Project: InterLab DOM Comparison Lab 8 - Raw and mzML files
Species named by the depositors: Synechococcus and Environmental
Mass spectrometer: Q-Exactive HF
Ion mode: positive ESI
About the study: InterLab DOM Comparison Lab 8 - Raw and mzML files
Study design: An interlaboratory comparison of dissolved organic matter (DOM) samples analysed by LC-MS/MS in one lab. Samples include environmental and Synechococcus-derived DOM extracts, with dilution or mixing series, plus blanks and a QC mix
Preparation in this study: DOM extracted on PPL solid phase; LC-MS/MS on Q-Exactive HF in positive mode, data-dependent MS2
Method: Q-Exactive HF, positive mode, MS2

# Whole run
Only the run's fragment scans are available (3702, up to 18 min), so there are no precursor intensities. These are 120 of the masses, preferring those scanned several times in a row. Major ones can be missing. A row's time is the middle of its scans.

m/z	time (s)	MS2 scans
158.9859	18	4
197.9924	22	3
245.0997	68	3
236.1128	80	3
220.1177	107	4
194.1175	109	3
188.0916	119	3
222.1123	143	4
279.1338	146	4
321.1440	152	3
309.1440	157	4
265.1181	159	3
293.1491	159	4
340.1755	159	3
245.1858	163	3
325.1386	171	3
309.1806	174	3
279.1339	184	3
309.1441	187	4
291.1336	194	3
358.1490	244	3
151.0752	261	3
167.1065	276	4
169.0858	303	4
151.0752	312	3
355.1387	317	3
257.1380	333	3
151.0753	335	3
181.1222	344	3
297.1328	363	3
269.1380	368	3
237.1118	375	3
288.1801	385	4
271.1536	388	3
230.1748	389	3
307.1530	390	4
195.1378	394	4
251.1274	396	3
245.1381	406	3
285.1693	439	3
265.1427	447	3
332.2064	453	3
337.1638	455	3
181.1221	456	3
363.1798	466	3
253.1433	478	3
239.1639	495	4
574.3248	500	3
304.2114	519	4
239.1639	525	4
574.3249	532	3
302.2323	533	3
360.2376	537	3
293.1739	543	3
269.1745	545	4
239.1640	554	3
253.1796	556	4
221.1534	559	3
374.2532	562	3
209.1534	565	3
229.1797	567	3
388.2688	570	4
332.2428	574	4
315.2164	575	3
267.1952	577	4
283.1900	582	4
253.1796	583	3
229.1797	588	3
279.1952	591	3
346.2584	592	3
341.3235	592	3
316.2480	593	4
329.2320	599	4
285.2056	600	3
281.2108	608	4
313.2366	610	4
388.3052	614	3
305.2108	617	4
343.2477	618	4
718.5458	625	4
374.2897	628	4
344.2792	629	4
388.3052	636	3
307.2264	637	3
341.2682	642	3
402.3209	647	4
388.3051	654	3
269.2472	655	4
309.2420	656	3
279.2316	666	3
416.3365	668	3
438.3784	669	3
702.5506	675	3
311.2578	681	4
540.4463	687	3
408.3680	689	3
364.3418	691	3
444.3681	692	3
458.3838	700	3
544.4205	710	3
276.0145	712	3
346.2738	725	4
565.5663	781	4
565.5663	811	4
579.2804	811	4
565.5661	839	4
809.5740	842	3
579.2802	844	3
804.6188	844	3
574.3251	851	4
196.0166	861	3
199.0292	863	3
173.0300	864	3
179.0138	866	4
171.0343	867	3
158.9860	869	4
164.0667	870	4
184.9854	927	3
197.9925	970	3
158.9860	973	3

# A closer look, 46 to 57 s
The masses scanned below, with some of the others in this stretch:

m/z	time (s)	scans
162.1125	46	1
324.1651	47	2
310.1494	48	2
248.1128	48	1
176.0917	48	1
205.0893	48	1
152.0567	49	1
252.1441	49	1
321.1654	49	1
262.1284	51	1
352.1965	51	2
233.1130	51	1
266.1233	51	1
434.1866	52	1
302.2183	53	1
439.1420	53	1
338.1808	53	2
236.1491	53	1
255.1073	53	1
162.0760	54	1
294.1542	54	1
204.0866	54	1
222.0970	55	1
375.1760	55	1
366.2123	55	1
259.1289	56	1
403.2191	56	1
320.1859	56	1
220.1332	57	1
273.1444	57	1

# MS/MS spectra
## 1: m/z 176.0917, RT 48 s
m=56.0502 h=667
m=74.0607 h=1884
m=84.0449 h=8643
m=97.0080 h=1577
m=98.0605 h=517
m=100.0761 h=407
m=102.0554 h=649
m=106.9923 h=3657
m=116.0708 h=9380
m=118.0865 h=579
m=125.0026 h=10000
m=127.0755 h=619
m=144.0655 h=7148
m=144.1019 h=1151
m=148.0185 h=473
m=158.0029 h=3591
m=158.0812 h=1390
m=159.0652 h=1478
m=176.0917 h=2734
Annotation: Ion C7H14NO4+, likely [M+H]+ of C7H13NO4; structure open. Likely class: Carboxylic acids and derivatives.
Possible structures for C7H13NO4 [M+H]+ (probability):
  dimethyl 2-aminopentanedioate, COC(=O)CCC(N)C(=O)OC (0.43)
  Poly(gamma-ethyl L-glutamate), CCOC(=O)CCC(N)C(=O)O (0.04)
  something else (0.53)
Assigned peaks:
  176.0917: C7H14NO4+ precursor
  159.0652: C7H11O4+ loss of NH3
  158.0812: C7H12NO3+ loss of H2O
  144.0655: C6H10NO3+ loss of CH4O
  118.0865: C5H12NO2+ loss of C2H2O2
  116.0708: C5H10NO2+ loss of C2H4O2
  102.0554: C4H8NO2+ loss of C3H6O2
  100.0761: C5H10NO+ loss of C2H4O3
  98.0605: C5H8NO+ loss of C2H6O3
  84.0449: C4H6NO+ loss of C3H8O3
  74.0607: C3H8NO+
  56.0502: C3H6N+

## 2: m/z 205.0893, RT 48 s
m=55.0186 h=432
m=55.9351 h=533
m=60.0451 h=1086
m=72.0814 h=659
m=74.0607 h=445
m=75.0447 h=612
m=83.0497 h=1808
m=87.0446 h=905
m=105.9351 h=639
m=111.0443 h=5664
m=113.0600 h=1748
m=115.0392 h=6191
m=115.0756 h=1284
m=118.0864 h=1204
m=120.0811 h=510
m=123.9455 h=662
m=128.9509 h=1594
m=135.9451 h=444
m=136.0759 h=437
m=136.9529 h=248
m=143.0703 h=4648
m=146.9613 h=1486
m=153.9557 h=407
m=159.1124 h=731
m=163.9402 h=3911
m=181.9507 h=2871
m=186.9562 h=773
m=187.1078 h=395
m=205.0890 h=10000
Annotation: By mass alone: 143.0703 C7H11O3+, 115.0756 C6H11O2+, 115.0392 C5H7O3+, 113.0600 C6H9O2+, 87.0446 C4H7O2+, 83.0497 C5H7O+, 75.0447 C3H7O2+.

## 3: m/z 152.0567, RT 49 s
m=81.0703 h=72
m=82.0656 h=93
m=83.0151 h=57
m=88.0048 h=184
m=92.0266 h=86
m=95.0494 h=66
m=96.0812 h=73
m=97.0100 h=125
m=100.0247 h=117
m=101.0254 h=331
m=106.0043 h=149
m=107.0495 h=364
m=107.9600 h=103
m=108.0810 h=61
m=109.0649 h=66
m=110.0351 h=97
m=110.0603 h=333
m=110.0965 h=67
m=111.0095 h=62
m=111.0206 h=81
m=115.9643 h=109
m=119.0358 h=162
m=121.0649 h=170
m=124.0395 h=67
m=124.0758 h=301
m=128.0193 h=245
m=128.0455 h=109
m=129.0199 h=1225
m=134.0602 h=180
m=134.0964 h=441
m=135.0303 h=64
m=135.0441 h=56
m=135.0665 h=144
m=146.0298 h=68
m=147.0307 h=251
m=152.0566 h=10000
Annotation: Tentative composition C5H6N5O+.

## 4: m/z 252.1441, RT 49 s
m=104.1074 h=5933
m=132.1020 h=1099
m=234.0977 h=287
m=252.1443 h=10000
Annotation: Ion C10H22NO6+, likely [M]+ of C10H22NO6; structure open.
Possible structures for C10H22NO6 [M]+ (probability):
  C[N+](C)(C)CCOC(=O)C(O)C(O)C(O)CO (in silico) (0.20)
  something else (0.80)
Assigned peaks:
  252.1443: C10H22NO6+ precursor
  132.1020: C6H14NO2+
  104.1074: C5H14NO+

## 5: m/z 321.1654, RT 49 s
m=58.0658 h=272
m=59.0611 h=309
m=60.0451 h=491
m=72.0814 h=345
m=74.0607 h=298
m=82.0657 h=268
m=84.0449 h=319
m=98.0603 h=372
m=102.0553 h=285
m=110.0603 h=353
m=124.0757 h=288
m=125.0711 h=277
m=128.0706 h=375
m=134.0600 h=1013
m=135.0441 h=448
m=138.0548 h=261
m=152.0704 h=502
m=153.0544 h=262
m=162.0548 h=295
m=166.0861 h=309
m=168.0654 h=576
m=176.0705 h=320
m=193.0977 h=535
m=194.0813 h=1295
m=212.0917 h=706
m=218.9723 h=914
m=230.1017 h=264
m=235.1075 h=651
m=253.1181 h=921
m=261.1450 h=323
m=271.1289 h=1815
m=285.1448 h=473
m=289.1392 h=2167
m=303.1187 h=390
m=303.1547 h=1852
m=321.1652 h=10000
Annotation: Ion C13H25N2O7+, likely [M+H]+ of C13H24N2O7; structure open. A better scan would help confirm this.
Assigned peaks:
  321.1652: C13H25N2O7+ precursor
  303.1547: C13H23N2O6+ loss of H2O
  289.1392: C12H21N2O6+ loss of CH4O
  285.1448: C13H21N2O5+ loss of 2 H2O
  271.1289: C12H19N2O5+
  261.1450: C11H21N2O5+ loss of C2H4O2
  253.1181: C12H17N2O4+
  235.1075: C12H15N2O3+
  212.0917: C10H14NO4+
  194.0813: C10H12NO3+
  193.0977: C10H13N2O2+
  176.0705: C10H10NO2+
  168.0654: C8H10NO3+
  166.0861: C9H12NO2+
  162.0548: C9H8NO2+
  153.0544: C8H9O3+
  152.0704: C8H10NO2+
  138.0548: C7H8NO2+
  135.0441: C8H7O2+
  134.0600: C8H8NO+
  128.0706: C6H10NO2+
  125.0711: C6H9N2O+
  124.0757: C7H10NO+
  110.0603: C6H8NO+
  102.0553: C4H8NO2+
  98.0603: C5H8NO+
  84.0449: C4H6NO+
  82.0657: C5H8N+
  74.0607: C3H8NO+
  72.0814: C4H10N+
  60.0451: C2H6NO+
  59.0611: C2H7N2+
  58.0658: C3H8N+

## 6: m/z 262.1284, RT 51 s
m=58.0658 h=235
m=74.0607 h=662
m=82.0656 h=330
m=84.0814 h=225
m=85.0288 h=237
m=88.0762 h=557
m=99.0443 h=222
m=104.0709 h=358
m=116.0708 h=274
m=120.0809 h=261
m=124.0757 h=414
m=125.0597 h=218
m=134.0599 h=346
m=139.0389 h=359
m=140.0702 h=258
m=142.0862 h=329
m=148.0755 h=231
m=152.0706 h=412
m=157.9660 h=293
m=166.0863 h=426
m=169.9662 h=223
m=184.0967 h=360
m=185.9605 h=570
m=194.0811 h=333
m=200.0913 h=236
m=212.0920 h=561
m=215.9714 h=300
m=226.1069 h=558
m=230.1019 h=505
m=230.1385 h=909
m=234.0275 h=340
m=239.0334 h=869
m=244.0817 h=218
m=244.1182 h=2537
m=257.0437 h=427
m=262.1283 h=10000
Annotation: Likely Mycosporine serinol, COC1=C(NC(CO)CO)CC(O)(CO)CC1=O or a close isomer (C11H19NO6, [M+H]+).
Possible structures for C11H19NO6 [M+H]+ (probability):
  Mycosporine serinol, COC1=C(NC(CO)CO)CC(O)(CO)CC1=O (0.16)
  something else (0.84)
Assigned peaks:
  262.1283: C11H20NO6+ precursor
  244.1182: C11H18NO5+ loss of H2O
  230.1019: C10H16NO5+ loss of CH4O
  226.1069: C11H16NO4+ loss of 2 H2O
  212.0920: C10H14NO4+
  200.0913: C9H14NO4+ loss of C2H6O2
  194.0811: C10H12NO3+
  184.0967: C9H14NO3+ loss of C2H6O3
  166.0863: C9H12NO2+
  152.0706: C8H10NO2+
  148.0755: C9H10NO+
  142.0862: C7H12NO2+
  140.0702: C7H10NO2+
  139.0389: C7H7O3+
  134.0599: C8H8NO+
  125.0597: C7H9O2+
  124.0757: C7H10NO+
  120.0809: C8H10N+
  116.0708: C5H10NO2+
  104.0709: C4H10NO2+
  99.0443: C5H7O2+
  88.0762: C4H10NO+
  85.0288: C4H5O2+
  84.0814: C5H10N+
  82.0656: C5H8N+
  74.0607: C3H8NO+
  58.0658: C3H8N+

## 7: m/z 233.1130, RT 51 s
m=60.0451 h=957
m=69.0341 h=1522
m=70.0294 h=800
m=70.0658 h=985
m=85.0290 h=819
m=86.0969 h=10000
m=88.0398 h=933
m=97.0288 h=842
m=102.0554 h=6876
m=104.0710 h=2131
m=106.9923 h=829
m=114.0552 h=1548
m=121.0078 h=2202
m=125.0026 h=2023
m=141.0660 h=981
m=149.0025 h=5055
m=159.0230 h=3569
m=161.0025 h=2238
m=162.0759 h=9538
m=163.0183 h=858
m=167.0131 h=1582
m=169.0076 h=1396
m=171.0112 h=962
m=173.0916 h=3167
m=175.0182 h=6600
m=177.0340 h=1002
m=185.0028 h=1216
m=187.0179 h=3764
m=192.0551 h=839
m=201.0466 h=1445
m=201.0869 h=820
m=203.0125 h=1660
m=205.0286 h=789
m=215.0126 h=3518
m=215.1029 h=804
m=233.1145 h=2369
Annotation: Ion C9H17N2O5+, likely [M+H]+ of C9H16N2O5; structure open.

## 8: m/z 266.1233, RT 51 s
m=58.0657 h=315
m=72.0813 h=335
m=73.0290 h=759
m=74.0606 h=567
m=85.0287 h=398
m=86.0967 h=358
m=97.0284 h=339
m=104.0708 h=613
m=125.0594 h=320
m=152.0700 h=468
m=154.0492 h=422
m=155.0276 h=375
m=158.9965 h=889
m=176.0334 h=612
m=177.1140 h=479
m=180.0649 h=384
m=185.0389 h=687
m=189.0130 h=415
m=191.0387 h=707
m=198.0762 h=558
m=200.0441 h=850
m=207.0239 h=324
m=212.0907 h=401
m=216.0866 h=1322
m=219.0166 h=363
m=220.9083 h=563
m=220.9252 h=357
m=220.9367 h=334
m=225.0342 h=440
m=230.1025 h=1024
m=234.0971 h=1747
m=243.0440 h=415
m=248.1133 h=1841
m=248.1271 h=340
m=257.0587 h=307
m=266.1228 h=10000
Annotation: Ion C10H20NO7+, likely [M+H]+ of C10H19NO7; structure open.
Assigned peaks:
  266.1228: C10H20NO7+ precursor
  248.1133: C10H18NO6+ loss of H2O
  234.0971: C9H16NO6+ loss of CH4O
  230.1025: C10H16NO5+ loss of 2 H2O
  216.0866: C9H14NO5+
  198.0762: C9H12NO4+
  180.0649: C9H10NO3+
  154.0492: C7H8NO3+
  152.0700: C8H10NO2+
  125.0594: C7H9O2+
  104.0708: C4H10NO2+
  97.0284: C5H5O2+
  86.0967: C5H12N+
  85.0287: C4H5O2+
  74.0606: C3H8NO+
  73.0290: C3H5O2+
  72.0813: C4H10N+
  58.0657: C3H8N+

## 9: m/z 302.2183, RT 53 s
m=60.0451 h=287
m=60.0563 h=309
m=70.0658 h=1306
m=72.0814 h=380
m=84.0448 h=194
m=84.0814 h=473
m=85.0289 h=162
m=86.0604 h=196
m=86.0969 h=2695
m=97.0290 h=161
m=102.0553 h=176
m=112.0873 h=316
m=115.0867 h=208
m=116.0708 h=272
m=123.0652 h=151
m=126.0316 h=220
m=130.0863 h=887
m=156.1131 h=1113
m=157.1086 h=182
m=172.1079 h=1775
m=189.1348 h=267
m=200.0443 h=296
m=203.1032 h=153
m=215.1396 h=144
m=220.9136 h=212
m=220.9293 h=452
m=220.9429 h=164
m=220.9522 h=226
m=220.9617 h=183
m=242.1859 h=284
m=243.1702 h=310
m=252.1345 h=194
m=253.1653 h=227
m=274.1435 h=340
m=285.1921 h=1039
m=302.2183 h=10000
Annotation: Ion C13H28N5O3+, likely [M+H]+ of C13H27N5O3; structure open. Likely class: Carboxylic acids and derivatives.
Assigned peaks:
  302.2183: C13H28N5O3+ precursor
  285.1921: C13H25N4O3+ loss of NH3
  253.1653: C12H21N4O2+
  243.1702: C12H23N2O3+ loss of CH5N3
  242.1859: C12H24N3O2+ loss of CH4N2O
  215.1396: C10H19N2O3+ loss of C3H9N3
  189.1348: C7H17N4O2+
  172.1079: C7H14N3O2+
  157.1086: C6H13N4O+
  156.1131: C7H14N3O+
  130.0863: C6H12NO2+
  116.0708: C5H10NO2+
  115.0867: C5H11N2O+
  112.0873: C5H10N3+
  102.0553: C4H8NO2+
  97.0290: C5H5O2+
  86.0969: C5H12N+
  86.0604: C4H8NO+
  85.0289: C4H5O2+
  84.0814: C5H10N+
  84.0448: C4H6NO+
  72.0814: C4H10N+
  70.0658: C4H8N+
  60.0451: C2H6NO+

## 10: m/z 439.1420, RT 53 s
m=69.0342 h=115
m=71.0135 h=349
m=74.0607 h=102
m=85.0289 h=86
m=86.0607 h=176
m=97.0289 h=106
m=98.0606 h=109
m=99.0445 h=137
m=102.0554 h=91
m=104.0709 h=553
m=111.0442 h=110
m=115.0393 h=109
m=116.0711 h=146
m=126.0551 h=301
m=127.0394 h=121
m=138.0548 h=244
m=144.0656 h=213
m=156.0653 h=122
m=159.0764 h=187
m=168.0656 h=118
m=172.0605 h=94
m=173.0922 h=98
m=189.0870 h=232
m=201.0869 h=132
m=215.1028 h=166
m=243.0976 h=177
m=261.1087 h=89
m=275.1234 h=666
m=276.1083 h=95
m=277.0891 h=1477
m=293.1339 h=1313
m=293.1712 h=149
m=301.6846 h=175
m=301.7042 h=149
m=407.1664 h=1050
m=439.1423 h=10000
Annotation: The ion is C15H28NaO13+. Another ion of the same compound would help confirm this.

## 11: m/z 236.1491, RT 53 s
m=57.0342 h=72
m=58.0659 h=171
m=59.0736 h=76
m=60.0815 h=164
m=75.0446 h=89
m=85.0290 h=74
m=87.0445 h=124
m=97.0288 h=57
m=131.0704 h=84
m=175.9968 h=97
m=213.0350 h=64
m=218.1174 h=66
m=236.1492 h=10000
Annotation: [M+H]+ of C10H21NO5, probably C[N+](C)(C)C(CCOCC(O)CO)C(=O)[O-]. Likely class: Carboxylic acids and derivatives.
Possible structures for C10H21NO5 [M+H]+ (probability):
  C[N+](C)(C)C(CCOCC(O)CO)C(=O)[O-] (0.73)
  something else (0.27)
Assigned peaks:
  236.1492: C10H22NO5+ precursor
  131.0704: C6H11O3+
  97.0288: C5H5O2+
  87.0445: C4H7O2+
  85.0290: C4H5O2+
  75.0446: C3H7O2+
  60.0815: C3H10N+ protonated trimethylamine
  58.0659: C3H8N+
  57.0342: C3H5O+

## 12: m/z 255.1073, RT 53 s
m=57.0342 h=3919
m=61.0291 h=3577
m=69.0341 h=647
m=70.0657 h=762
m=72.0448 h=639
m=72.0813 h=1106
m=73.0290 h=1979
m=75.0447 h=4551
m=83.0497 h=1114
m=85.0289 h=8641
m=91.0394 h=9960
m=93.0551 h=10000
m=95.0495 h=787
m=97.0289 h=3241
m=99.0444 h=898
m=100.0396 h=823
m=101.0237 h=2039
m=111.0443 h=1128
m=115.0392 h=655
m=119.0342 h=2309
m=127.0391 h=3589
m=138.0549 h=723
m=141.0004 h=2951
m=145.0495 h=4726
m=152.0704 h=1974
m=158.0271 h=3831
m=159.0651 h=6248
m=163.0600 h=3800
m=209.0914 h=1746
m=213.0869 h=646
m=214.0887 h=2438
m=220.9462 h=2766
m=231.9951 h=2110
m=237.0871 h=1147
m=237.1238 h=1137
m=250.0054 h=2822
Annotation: Mass differences fit C6H10O5 to 93.0551, C6H12O6 to 75.0447. By mass alone: 152.0704 C8H10NO2+, 138.0549 C7H8NO2+, 119.0342 C4H7O4+, 101.0237 C4H5O3+, 100.0396 C4H6NO2+, 99.0444 C5H7O2+, 97.0289 C5H5O2+, 95.0495 C6H7O+, 93.0551 C3H9O3+, 91.0394 C3H7O3+, 85.0289 C4H5O2+, 83.0497 C5H7O+, 73.0290 C3H5O2+, 72.0813 C4H10N+, 72.0448 C3H6NO+, 69.0341 C4H5O+.

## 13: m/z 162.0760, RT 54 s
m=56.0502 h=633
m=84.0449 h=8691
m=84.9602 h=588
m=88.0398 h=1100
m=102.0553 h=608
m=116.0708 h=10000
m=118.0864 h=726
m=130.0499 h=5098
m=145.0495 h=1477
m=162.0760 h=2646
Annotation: [M+H]+ of Glutamic acid gamma methyl ester (C6H11NO4); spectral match. COC(=O)CCC(N)C(=O)O.
Assigned peaks:
  162.0760: C6H12NO4+ precursor
  145.0495: C6H9O4+ loss of NH3
  130.0499: C5H8NO3+ loss of CH4O
  116.0708: C5H10NO2+ loss of CH2O2
  102.0553: C4H8NO2+ loss of C2H4O2
  84.0449: C4H6NO+ loss of C2H6O3
  56.0502: C3H6N+

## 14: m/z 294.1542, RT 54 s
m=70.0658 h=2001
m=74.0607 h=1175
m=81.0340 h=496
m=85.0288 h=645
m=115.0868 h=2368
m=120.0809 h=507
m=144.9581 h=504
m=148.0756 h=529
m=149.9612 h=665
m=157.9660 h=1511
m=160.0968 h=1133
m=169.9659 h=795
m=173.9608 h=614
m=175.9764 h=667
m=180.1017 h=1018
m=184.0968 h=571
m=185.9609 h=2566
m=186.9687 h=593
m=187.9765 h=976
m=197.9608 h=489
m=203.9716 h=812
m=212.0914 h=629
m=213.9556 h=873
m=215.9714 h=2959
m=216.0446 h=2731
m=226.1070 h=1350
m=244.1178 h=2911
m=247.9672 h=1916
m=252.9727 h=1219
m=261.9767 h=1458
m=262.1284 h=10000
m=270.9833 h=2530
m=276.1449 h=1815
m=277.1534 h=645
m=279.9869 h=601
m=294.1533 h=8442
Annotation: Mass differences fit H2O to 276.1449, CH4O to 262.1284. Tentative formulas, best first: C12H24NO7+ 0.51. Top candidate: [M+H]+ of C12H23NO7. Assuming C12H24NO7+: fragments: 276.1449 C12H22NO6+, 262.1284 C11H20NO6+, 244.1178 C11H18NO5+, 226.1070 C11H16NO4+, 212.0914 C10H14NO4+, 184.0968 C9H14NO3+, 180.1017 C10H14NO2+, 160.0968 C7H14NO3+, 148.0756 C9H10NO+, 120.0809 C8H10N+, 85.0288 C4H5O2+, 81.0340 C5H5O+, 74.0607 C3H8NO+, 70.0658 C4H8N+.

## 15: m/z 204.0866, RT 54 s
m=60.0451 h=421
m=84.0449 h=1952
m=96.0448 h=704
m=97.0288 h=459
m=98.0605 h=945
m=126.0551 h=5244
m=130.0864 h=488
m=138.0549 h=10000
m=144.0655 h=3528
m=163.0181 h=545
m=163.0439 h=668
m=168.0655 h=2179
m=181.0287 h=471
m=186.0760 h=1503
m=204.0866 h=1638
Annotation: The ion is C8H14NO5+. Likely class: Organooxygen compounds. May be an in-source fragment.
Assigned peaks:
  204.0866: C8H14NO5+ precursor
  186.0760: C8H12NO4+ loss of H2O
  168.0655: C8H10NO3+ loss of 2 H2O
  144.0655: C6H10NO3+ loss of C2H4O2
  138.0549: C7H8NO2+
  130.0864: C6H12NO2+ loss of C2H2O3
  126.0551: C6H8NO2+ loss of C2H6O3
  98.0605: C5H8NO+
  97.0288: C5H5O2+
  96.0448: C5H6NO+
  84.0449: C4H6NO+
  60.0451: C2H6NO+

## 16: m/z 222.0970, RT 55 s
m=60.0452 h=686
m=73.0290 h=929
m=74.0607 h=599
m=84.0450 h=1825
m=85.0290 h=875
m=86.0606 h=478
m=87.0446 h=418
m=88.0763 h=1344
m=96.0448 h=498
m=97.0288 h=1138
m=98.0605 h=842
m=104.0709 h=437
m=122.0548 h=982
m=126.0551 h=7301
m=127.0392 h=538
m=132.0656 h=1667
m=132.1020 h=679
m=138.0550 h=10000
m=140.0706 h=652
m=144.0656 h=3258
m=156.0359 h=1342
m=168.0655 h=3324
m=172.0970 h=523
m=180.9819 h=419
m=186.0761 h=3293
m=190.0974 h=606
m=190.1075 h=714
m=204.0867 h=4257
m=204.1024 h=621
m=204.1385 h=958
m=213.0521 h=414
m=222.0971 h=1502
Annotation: Ion C8H16NO6+, likely [M+H]+ of C8H15NO6; structure open.
Assigned peaks:
  222.0971: C8H16NO6+ precursor
  204.0867: C8H14NO5+ loss of H2O
  186.0761: C8H12NO4+ loss of 2 H2O
  168.0655: C8H10NO3+ loss of 3 H2O
  144.0656: C6H10NO3+ loss of C2H6O3
  140.0706: C7H10NO2+
  138.0550: C7H8NO2+
  132.1020: C6H14NO2+ loss of C2H2O4
  132.0656: C5H10NO3+ loss of C3H6O3
  127.0392: C6H7O3+
  126.0551: C6H8NO2+
  104.0709: C4H10NO2+
  98.0605: C5H8NO+
  97.0288: C5H5O2+
  96.0448: C5H6NO+
  88.0763: C4H10NO+
  87.0446: C4H7O2+
  86.0606: C4H8NO+
  85.0290: C4H5O2+
  84.0450: C4H6NO+
  74.0607: C3H8NO+
  73.0290: C3H5O2+
  60.0452: C2H6NO+

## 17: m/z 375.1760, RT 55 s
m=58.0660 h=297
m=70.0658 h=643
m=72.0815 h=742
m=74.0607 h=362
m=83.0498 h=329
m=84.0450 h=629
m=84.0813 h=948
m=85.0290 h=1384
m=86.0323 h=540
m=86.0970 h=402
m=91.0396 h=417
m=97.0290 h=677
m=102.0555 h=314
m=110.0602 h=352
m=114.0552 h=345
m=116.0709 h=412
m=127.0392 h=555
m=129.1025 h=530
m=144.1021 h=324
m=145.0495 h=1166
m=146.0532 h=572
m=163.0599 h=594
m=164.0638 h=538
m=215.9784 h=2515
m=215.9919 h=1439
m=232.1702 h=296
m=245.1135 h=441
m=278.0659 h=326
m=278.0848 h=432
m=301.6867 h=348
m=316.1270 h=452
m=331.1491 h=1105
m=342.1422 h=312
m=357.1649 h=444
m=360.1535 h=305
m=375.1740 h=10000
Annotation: By mass alone: 145.0495 C6H9O4+, 144.1021 C7H14NO2+, 129.1025 C6H13N2O+, 127.0392 C6H7O3+, 116.0709 C5H10NO2+, 114.0552 C5H8NO2+, 110.0602 C6H8NO+, 102.0555 C4H8NO2+, 97.0290 C5H5O2+, 91.0396 C3H7O3+, 86.0970 C5H12N+, 85.0290 C4H5O2+, 84.0813 C5H10N+, 83.0498 C5H7O+.

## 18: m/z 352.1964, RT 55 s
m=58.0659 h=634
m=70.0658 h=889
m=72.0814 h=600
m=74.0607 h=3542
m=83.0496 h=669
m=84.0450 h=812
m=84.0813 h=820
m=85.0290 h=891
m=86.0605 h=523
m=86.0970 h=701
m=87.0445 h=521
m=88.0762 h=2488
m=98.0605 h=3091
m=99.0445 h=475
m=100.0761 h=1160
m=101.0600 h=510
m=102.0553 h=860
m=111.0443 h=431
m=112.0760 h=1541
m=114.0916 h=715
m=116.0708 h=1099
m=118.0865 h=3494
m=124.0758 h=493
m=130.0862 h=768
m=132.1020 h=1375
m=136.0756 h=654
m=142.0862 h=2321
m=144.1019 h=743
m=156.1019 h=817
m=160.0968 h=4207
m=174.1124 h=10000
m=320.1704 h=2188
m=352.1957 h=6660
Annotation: Ion C15H30NO8+, likely [M+H]+ of C15H29NO8; structure open. Likely class: Organooxygen compounds.
Assigned peaks:
  352.1957: C15H30NO8+ precursor
  320.1704: C14H26NO7+ loss of CH4O
  174.1124: C8H16NO3+
  160.0968: C7H14NO3+
  156.1019: C8H14NO2+
  144.1019: C7H14NO2+
  142.0862: C7H12NO2+
  136.0756: C8H10NO+
  132.1020: C6H14NO2+
  130.0862: C6H12NO2+
  124.0758: C7H10NO+
  118.0865: C5H12NO2+
  116.0708: C5H10NO2+
  114.0916: C6H12NO+
  112.0760: C6H10NO+
  111.0443: C6H7O2+
  102.0553: C4H8NO2+
  101.0600: C5H9O2+
  100.0761: C5H10NO+
  99.0445: C5H7O2+
  98.0605: C5H8NO+
  88.0762: C4H10NO+
  87.0445: C4H7O2+
  86.0970: C5H12N+
  86.0605: C4H8NO+
  85.0290: C4H5O2+
  84.0813: C5H10N+
  84.0450: C4H6NO+
  83.0496: C5H7O+
  74.0607: C3H8NO+
  72.0814: C4H10N+
  70.0658: C4H8N+
  58.0659: C3H8N+

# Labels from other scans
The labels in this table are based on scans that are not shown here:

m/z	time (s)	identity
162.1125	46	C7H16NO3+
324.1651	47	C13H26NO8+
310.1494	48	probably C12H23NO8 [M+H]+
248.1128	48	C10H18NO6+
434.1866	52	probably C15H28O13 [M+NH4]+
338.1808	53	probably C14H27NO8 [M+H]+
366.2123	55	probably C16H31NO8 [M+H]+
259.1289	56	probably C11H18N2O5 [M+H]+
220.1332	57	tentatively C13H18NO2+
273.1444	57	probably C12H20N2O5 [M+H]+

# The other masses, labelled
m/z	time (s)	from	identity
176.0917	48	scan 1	probably C7H13NO4 [M+H]+
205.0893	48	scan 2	not assigned
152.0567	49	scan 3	tentatively C5H6N5O+
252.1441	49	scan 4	probably C10H22NO6 [M]+
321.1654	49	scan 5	probably C13H24N2O7 [M+H]+
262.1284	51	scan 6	likely Mycosporine serinol or an isomer, C11H19NO6 [M+H]+
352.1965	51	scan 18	probably C15H29NO8 [M+H]+
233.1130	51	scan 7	probably C9H16N2O5 [M+H]+
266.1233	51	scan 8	probably C10H19NO7 [M+H]+
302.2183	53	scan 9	probably C13H27N5O3 [M+H]+
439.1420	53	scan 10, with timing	probably [M+Na]+ of the molecule that gives 434.1866 (C15H28O13)
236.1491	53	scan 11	likely C[N+](C)(C)C(CCOCC(O)CO)C(=O)[O-], C10H21NO5 [M+H]+
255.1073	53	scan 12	not assigned
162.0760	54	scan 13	putatively Glutamic acid gamma methyl ester, C6H11NO4 [M+H]+
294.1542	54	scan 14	not assigned
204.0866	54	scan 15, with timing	probably [M+H-H2O]+ of the molecule that gives 222.0970 (C8H15NO6)
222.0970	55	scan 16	probably C8H15NO6 [M+H]+
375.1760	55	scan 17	not assigned
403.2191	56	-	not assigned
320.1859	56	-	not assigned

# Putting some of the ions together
- At 52 s, 2 masses probably come from one molecule, C15H28O13: 434.1866 [M+NH4]+ and 439.1420 [M+Na]+.
- At 55 s, 2 masses probably come from one molecule, C8H15NO6: 222.0970 [M+H]+ and 204.0866 [M+H-H2O]+.